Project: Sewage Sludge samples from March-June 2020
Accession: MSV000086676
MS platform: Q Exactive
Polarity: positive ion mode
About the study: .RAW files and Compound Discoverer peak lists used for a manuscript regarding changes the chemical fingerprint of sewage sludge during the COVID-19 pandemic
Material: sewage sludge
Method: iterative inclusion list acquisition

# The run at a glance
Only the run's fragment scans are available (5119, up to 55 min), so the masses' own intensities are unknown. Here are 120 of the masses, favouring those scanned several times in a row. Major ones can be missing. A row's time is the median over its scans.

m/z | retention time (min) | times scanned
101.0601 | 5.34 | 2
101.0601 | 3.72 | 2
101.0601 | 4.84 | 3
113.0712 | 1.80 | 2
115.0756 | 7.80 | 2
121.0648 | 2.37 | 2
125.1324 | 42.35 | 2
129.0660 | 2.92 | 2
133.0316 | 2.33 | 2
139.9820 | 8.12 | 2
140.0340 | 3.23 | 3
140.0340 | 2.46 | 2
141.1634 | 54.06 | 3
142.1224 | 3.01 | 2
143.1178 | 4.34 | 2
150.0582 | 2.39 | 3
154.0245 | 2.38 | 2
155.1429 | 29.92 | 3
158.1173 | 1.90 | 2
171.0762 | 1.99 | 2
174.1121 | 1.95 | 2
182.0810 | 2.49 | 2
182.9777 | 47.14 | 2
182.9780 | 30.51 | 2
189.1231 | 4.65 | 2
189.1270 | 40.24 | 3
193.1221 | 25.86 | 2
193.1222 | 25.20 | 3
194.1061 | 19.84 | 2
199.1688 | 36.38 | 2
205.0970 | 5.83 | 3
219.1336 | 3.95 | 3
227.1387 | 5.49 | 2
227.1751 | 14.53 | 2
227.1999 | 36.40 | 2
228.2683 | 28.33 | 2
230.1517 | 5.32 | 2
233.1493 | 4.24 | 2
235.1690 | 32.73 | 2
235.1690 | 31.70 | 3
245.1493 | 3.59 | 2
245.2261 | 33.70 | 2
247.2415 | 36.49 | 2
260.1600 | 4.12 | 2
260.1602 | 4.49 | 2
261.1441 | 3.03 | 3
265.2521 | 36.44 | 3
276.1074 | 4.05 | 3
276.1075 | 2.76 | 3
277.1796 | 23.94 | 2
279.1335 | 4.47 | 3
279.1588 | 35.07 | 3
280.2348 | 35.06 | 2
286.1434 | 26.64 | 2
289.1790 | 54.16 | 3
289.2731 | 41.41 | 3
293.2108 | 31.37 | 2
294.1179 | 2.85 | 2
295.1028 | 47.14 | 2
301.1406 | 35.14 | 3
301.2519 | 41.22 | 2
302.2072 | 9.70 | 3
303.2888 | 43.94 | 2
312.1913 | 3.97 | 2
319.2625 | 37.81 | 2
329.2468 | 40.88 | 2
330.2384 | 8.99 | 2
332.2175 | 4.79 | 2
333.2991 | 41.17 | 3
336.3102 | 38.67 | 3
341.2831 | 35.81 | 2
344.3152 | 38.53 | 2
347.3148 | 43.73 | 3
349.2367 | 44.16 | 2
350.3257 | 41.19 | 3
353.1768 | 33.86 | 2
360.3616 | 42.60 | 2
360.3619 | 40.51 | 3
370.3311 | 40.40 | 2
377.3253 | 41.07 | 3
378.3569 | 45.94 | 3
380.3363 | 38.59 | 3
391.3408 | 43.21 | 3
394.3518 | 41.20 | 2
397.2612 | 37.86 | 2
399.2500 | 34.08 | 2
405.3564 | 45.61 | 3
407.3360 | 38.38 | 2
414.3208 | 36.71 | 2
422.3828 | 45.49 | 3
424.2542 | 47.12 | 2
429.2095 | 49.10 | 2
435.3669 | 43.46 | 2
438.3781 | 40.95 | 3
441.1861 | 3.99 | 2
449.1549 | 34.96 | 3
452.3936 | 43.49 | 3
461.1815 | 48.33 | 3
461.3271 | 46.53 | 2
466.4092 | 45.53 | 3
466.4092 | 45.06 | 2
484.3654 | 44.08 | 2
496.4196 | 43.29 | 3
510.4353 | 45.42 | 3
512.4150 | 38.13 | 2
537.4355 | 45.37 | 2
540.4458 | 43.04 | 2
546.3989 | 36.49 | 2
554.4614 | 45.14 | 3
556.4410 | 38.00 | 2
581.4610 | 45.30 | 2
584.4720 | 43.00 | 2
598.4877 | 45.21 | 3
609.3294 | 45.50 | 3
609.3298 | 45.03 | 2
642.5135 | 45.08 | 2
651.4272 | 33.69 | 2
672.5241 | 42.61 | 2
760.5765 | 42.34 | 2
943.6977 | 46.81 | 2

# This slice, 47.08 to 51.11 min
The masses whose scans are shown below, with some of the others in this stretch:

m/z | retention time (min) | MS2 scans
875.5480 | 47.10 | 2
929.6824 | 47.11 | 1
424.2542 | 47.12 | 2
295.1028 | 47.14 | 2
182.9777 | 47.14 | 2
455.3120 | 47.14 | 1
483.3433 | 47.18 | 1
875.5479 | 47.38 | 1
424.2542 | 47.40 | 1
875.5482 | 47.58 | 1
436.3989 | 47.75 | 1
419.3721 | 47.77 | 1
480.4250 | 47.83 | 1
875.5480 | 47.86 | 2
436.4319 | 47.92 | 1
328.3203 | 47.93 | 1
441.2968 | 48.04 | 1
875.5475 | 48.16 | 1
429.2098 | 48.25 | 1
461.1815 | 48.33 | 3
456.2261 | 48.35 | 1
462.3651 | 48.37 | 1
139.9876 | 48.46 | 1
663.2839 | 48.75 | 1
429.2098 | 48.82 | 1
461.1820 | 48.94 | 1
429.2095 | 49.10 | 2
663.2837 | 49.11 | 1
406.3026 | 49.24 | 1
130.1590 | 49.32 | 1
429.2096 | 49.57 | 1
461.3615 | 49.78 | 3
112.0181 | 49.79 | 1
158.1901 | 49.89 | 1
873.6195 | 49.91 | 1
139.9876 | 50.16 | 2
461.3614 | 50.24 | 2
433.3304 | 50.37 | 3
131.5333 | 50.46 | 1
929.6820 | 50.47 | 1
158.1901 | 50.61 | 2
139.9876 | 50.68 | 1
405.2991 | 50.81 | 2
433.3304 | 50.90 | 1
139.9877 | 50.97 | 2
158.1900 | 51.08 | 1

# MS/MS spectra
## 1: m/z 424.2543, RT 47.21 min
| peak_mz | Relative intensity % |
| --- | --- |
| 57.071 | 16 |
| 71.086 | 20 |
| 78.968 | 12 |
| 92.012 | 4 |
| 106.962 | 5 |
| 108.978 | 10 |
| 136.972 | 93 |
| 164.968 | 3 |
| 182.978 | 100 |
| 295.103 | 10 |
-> Ion C20H42NO4S2+, likely [M+NH4]+ of C20H38O4S2; structure open. Confidence 0.93.
Candidates for C20H38O4S2 [M+NH4]+, with the chance of each: CCCCC(CC)COC(=O)CSSCC(=O)OCC(CC)CCCC 0.21 | CC(C)CCCCCOC(=O)CSSCC(=O)OCCCCCC(C)C 0.07 | octyl 2-[(2-octoxy-2-oxoethyl)disulfanyl]acetate, CCCCCCCCOC(=O)CSSCC(=O)OCCCCCCCC 0.04 | CCCCCC(CC)OC(=O)CSSCC(=O)OC(CC)CCCCC 0.04 | something else 0.64
Peaks: 182.978 C4H7O4S2+ | 136.972 C3H5O2S2+ | 108.978 C2H5OS2+ | 106.962 C2H3OS2+ | 78.968 CH3S2+ | 71.086 C5H11+ | 57.071 C4H9+

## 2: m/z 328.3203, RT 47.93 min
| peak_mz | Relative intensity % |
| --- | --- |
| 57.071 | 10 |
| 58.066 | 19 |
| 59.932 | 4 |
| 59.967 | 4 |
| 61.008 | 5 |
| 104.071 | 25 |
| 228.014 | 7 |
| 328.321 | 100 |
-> Ion formula C20H42NO2+; adduct and structure open. Confidence 1.00. Likely class: Carboxylic acids and derivatives.
Peaks: 328.321 C20H42NO2+ precursor | 104.071 C4H10NO2+ | 58.066 C3H8N+ | 57.071 C4H9+

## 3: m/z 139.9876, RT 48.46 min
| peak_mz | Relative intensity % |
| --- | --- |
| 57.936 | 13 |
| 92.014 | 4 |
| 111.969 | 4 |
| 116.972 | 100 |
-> Likely inorganic or metal-containing ion. Confidence 0.80.

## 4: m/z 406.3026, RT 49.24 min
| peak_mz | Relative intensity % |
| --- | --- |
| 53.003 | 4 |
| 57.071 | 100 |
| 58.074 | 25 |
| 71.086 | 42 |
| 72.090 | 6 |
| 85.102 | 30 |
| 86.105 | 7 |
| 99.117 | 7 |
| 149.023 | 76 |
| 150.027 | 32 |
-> Tentatively 2-O-(7-methyloctyl) 1-O-octyl benzene-1,2-dicarboxylate, CCCCCCCCOC(=O)c1ccccc1C(=O)OCCCCCCC(C)C or a related isomer (C25H40O4, [M+H]+). The selected precursor is its M+1 isotope peak. Confidence 0.50.

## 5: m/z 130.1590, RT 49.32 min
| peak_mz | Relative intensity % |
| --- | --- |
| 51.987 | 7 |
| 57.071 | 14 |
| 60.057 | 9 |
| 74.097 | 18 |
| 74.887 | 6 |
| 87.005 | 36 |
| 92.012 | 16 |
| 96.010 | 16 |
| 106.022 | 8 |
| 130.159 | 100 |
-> Best ion formula, uncertain: C8H20N+.

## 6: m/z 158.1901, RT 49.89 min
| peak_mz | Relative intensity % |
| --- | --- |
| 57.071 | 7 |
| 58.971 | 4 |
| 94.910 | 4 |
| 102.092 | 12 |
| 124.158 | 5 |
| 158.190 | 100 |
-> Ion formula C10H24N+; adduct and structure open.

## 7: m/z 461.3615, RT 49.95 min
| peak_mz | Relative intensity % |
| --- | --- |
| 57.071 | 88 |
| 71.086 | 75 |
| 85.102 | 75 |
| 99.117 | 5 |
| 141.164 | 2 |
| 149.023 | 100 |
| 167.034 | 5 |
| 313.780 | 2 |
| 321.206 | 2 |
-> Tentatively CC(C)CCCCCCCCOC(=O)c1ccccc1C(=O)OCCCCCCCC(C)C or a related isomer (C29H48O4, [M+H]+). Confidence 0.51. Likely class: Benzene and substituted derivatives.
Candidates for C29H48O4 [M+H]+, with the chance of each: CC(C)CCCCCCCCOC(=O)c1ccccc1C(=O)OCCCCCCCC(C)C 0.16 | 1-O-decyl 2-O-undecyl benzene-1,2-dicarboxylate, CCCCCCCCCCCOC(=O)c1ccccc1C(=O)OCCCCCCCCCC 0.08 | CC(C)CCCCCCCCCCOC(=O)c1ccccc1C(=O)OCCCCCC(C)C 0.05 | 1-O-decyl 2-O-(9-methyldecyl) benzene-1,2-dicarboxylate, CCCCCCCCCCOC(=O)c1ccccc1C(=O)OCCCCCCCCC(C)C 0.04 | 2-O-(8-methylnonyl) 1-O-undecyl benzene-1,2-dicarboxylate, CCCCCCCCCCCOC(=O)c1ccccc1C(=O)OCCCCCCCC(C)C 0.03 | something else 0.64
Peaks: 167.034 C8H7O4+ | 149.023 C8H5O3+ | 99.117 C7H15+ | 85.102 C6H13+ | 71.086 C5H11+ | 57.071 C4H9+

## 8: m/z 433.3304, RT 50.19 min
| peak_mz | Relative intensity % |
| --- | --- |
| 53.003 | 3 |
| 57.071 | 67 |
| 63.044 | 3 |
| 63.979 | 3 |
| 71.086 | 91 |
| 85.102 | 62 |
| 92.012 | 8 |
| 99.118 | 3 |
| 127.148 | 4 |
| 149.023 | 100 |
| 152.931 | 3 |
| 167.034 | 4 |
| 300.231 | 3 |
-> Ion C27H45O4+, likely [M+H]+ of C27H44O4; structure open. Confidence 0.92. Likely class: Benzene and substituted derivatives.
Candidates for C27H44O4 [M+H]+, with the chance of each: CC(C)CCCCCCCOC(=O)c1ccccc1C(=O)OCCCCCCC(C)C 0.14 | 2-O-decyl 1-O-nonyl benzene-1,2-dicarboxylate, CCCCCCCCCCOC(=O)c1ccccc1C(=O)OCCCCCCCCC 0.09 | something else 0.77
Peaks: 167.034 C8H7O4+ | 149.023 C8H5O3+ | 127.148 C9H19+ | 85.102 C6H13+ | 71.086 C5H11+ | 57.071 C4H9+

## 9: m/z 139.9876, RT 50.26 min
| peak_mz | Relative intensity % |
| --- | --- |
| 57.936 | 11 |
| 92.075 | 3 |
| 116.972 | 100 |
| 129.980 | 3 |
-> Likely inorganic or metal-containing ion. Confidence 0.80.

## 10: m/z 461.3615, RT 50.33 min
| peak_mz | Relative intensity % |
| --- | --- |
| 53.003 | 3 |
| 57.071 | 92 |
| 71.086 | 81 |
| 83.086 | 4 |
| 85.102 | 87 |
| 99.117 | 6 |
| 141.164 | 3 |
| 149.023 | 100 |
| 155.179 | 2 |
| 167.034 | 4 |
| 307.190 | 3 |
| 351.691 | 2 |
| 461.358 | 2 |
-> Tentatively CC(C)CCCCCCCCOC(=O)c1ccccc1C(=O)OCCCCCCCC(C)C or a related isomer (C29H48O4, [M+H]+). Confidence 0.51. Likely class: Benzene and substituted derivatives.
Candidates for C29H48O4 [M+H]+, with the chance of each: CC(C)CCCCCCCCOC(=O)c1ccccc1C(=O)OCCCCCCCC(C)C 0.16 | 1-O-decyl 2-O-undecyl benzene-1,2-dicarboxylate, CCCCCCCCCCCOC(=O)c1ccccc1C(=O)OCCCCCCCCCC 0.08 | CC(C)CCCCCCCCCCOC(=O)c1ccccc1C(=O)OCCCCCC(C)C 0.05 | 1-O-decyl 2-O-(9-methyldecyl) benzene-1,2-dicarboxylate, CCCCCCCCCCOC(=O)c1ccccc1C(=O)OCCCCCCCCC(C)C 0.04 | 2-O-(8-methylnonyl) 1-O-undecyl benzene-1,2-dicarboxylate, CCCCCCCCCCCOC(=O)c1ccccc1C(=O)OCCCCCCCC(C)C 0.03 | something else 0.64
Peaks: 149.023 C8H5O3+ | 99.117 C7H15+ | 85.102 C6H13+ | 71.086 C5H11+ | 57.071 C4H9+

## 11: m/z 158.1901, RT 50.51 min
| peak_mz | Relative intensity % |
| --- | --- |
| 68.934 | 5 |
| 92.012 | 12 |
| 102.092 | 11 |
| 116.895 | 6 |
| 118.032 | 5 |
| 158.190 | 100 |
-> Ion formula C10H24N+; adduct and structure open.

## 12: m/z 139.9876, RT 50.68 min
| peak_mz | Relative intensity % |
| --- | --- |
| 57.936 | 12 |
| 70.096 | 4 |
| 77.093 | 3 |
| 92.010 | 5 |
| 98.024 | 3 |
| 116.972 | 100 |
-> Likely inorganic or metal-containing ion. A better scan would help confirm this. Confidence 0.78.

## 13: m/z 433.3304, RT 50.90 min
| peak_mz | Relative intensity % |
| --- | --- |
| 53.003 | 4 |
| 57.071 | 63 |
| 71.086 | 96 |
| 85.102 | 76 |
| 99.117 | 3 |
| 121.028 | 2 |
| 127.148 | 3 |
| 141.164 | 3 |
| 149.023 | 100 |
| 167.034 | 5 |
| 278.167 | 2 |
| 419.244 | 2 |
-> Ion C27H45O4+, likely [M+H]+ of C27H44O4; structure open. Confidence 0.92. Likely class: Benzene and substituted derivatives.
Candidates for C27H44O4 [M+H]+, with the chance of each: CC(C)CCCCCCCOC(=O)c1ccccc1C(=O)OCCCCCCC(C)C 0.14 | 2-O-decyl 1-O-nonyl benzene-1,2-dicarboxylate, CCCCCCCCCCOC(=O)c1ccccc1C(=O)OCCCCCCCCC 0.09 | something else 0.77
Peaks: 167.034 C8H7O4+ | 149.023 C8H5O3+ | 85.102 C6H13+ | 71.086 C5H11+ | 57.071 C4H9+

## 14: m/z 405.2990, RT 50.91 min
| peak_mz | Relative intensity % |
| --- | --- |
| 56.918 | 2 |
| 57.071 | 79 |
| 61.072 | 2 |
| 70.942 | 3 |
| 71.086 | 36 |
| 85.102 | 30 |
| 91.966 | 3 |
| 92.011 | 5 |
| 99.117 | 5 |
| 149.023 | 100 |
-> Ion C25H41O4+, likely [M+H]+ of C25H40O4; structure open. Confidence 0.98. Likely class: Benzene and substituted derivatives.
Candidates for C25H40O4 [M+H]+, with the chance of each: 1-O-heptyl 2-O-(8-methylnonyl) benzene-1,2-dicarboxylate, CCCCCCCOC(=O)c1ccccc1C(=O)OCCCCCCCC(C)C 0.20 | CC(C)CCCCCCCOC(=O)c1ccccc1C(=O)OCCCCC(C)C (in silico) 0.10 | CC(C)CCCCCCOC(=O)c1ccccc1C(=O)OCCCCCC(C)C 0.05 | CCCCCCCCCCOC(=O)c1ccccc1C(=O)OC(C(C)C)C(C)C 0.04 | something else 0.61
Peaks: 149.023 C8H5O3+ | 99.117 C7H15+ | 85.102 C6H13+ | 71.086 C5H11+ | 57.071 C4H9+

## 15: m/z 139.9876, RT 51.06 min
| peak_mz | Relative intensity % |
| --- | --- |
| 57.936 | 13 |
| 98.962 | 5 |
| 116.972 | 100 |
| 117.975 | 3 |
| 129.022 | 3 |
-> Likely inorganic or metal-containing ion. Confidence 0.80.

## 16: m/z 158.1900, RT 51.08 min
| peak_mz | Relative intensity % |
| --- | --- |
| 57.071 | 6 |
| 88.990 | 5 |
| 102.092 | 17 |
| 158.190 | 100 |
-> Ion formula C10H24N+; adduct and structure open.

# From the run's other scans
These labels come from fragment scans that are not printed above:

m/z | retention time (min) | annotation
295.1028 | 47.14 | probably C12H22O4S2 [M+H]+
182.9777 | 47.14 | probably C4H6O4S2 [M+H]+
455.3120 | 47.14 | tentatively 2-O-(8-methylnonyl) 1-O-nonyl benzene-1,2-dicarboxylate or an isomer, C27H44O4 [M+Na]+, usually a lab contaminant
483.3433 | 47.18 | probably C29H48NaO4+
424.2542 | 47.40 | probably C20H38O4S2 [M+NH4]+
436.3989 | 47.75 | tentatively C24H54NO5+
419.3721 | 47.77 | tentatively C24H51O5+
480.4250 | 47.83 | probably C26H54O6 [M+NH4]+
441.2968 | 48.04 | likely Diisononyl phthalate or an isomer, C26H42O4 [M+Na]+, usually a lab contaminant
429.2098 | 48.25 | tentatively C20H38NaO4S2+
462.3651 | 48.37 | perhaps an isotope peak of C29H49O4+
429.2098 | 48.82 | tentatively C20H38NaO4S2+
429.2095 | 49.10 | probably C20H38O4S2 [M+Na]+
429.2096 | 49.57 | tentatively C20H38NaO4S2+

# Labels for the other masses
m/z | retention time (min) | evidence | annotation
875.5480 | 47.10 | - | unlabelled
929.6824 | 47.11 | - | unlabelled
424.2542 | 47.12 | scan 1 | probably C20H38O4S2 [M+NH4]+
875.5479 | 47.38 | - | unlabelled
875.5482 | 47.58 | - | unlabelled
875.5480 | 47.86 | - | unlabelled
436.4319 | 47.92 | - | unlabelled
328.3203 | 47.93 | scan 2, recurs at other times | C20H42NO2+ (perhaps background, or a peak's tail)
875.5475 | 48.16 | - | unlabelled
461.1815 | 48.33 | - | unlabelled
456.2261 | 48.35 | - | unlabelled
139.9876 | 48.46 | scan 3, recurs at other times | probably an inorganic or metal-containing ion (perhaps background, or a peak's tail)
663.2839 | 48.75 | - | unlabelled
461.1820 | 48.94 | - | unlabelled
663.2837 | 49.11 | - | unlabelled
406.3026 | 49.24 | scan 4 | perhaps an isotope peak of C25H41O4+
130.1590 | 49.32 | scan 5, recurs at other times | tentatively C8H20N+ (perhaps background, or a peak's tail)
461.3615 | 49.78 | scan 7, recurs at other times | tentatively CC(C)CCCCCCCCOC(=O)c1ccccc1C(=O)OCCCCCCCC(C)C or an isomer, C29H48O4 [M+H]+, usually a lab contaminant (perhaps background, or a peak's tail)
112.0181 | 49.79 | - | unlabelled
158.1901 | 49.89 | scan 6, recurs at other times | probably C10H24N+ (perhaps background, or a peak's tail)
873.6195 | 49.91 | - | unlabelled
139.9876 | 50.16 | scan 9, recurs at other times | probably an inorganic or metal-containing ion (perhaps background, or a peak's tail)
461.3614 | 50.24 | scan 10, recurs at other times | tentatively CC(C)CCCCCCCCOC(=O)c1ccccc1C(=O)OCCCCCCCC(C)C or an isomer, C29H48O4 [M+H]+, usually a lab contaminant (perhaps background, or a peak's tail)
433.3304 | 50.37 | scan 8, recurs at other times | probably C27H44O4 [M+H]+ (perhaps background, or a peak's tail)
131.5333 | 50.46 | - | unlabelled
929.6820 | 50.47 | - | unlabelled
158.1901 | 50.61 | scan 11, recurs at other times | probably C10H24N+ (perhaps background, or a peak's tail)
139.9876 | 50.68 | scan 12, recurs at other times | probably an inorganic or metal-containing ion (perhaps background, or a peak's tail)
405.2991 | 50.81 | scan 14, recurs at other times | probably C25H40O4 [M+H]+ (perhaps background, or a peak's tail)
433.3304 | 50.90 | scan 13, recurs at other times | probably C27H44O4 [M+H]+ (perhaps background, or a peak's tail)
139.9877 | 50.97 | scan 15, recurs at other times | probably an inorganic or metal-containing ion (perhaps background, or a peak's tail)
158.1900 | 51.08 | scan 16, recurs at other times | probably C10H24N+ (perhaps background, or a peak's tail)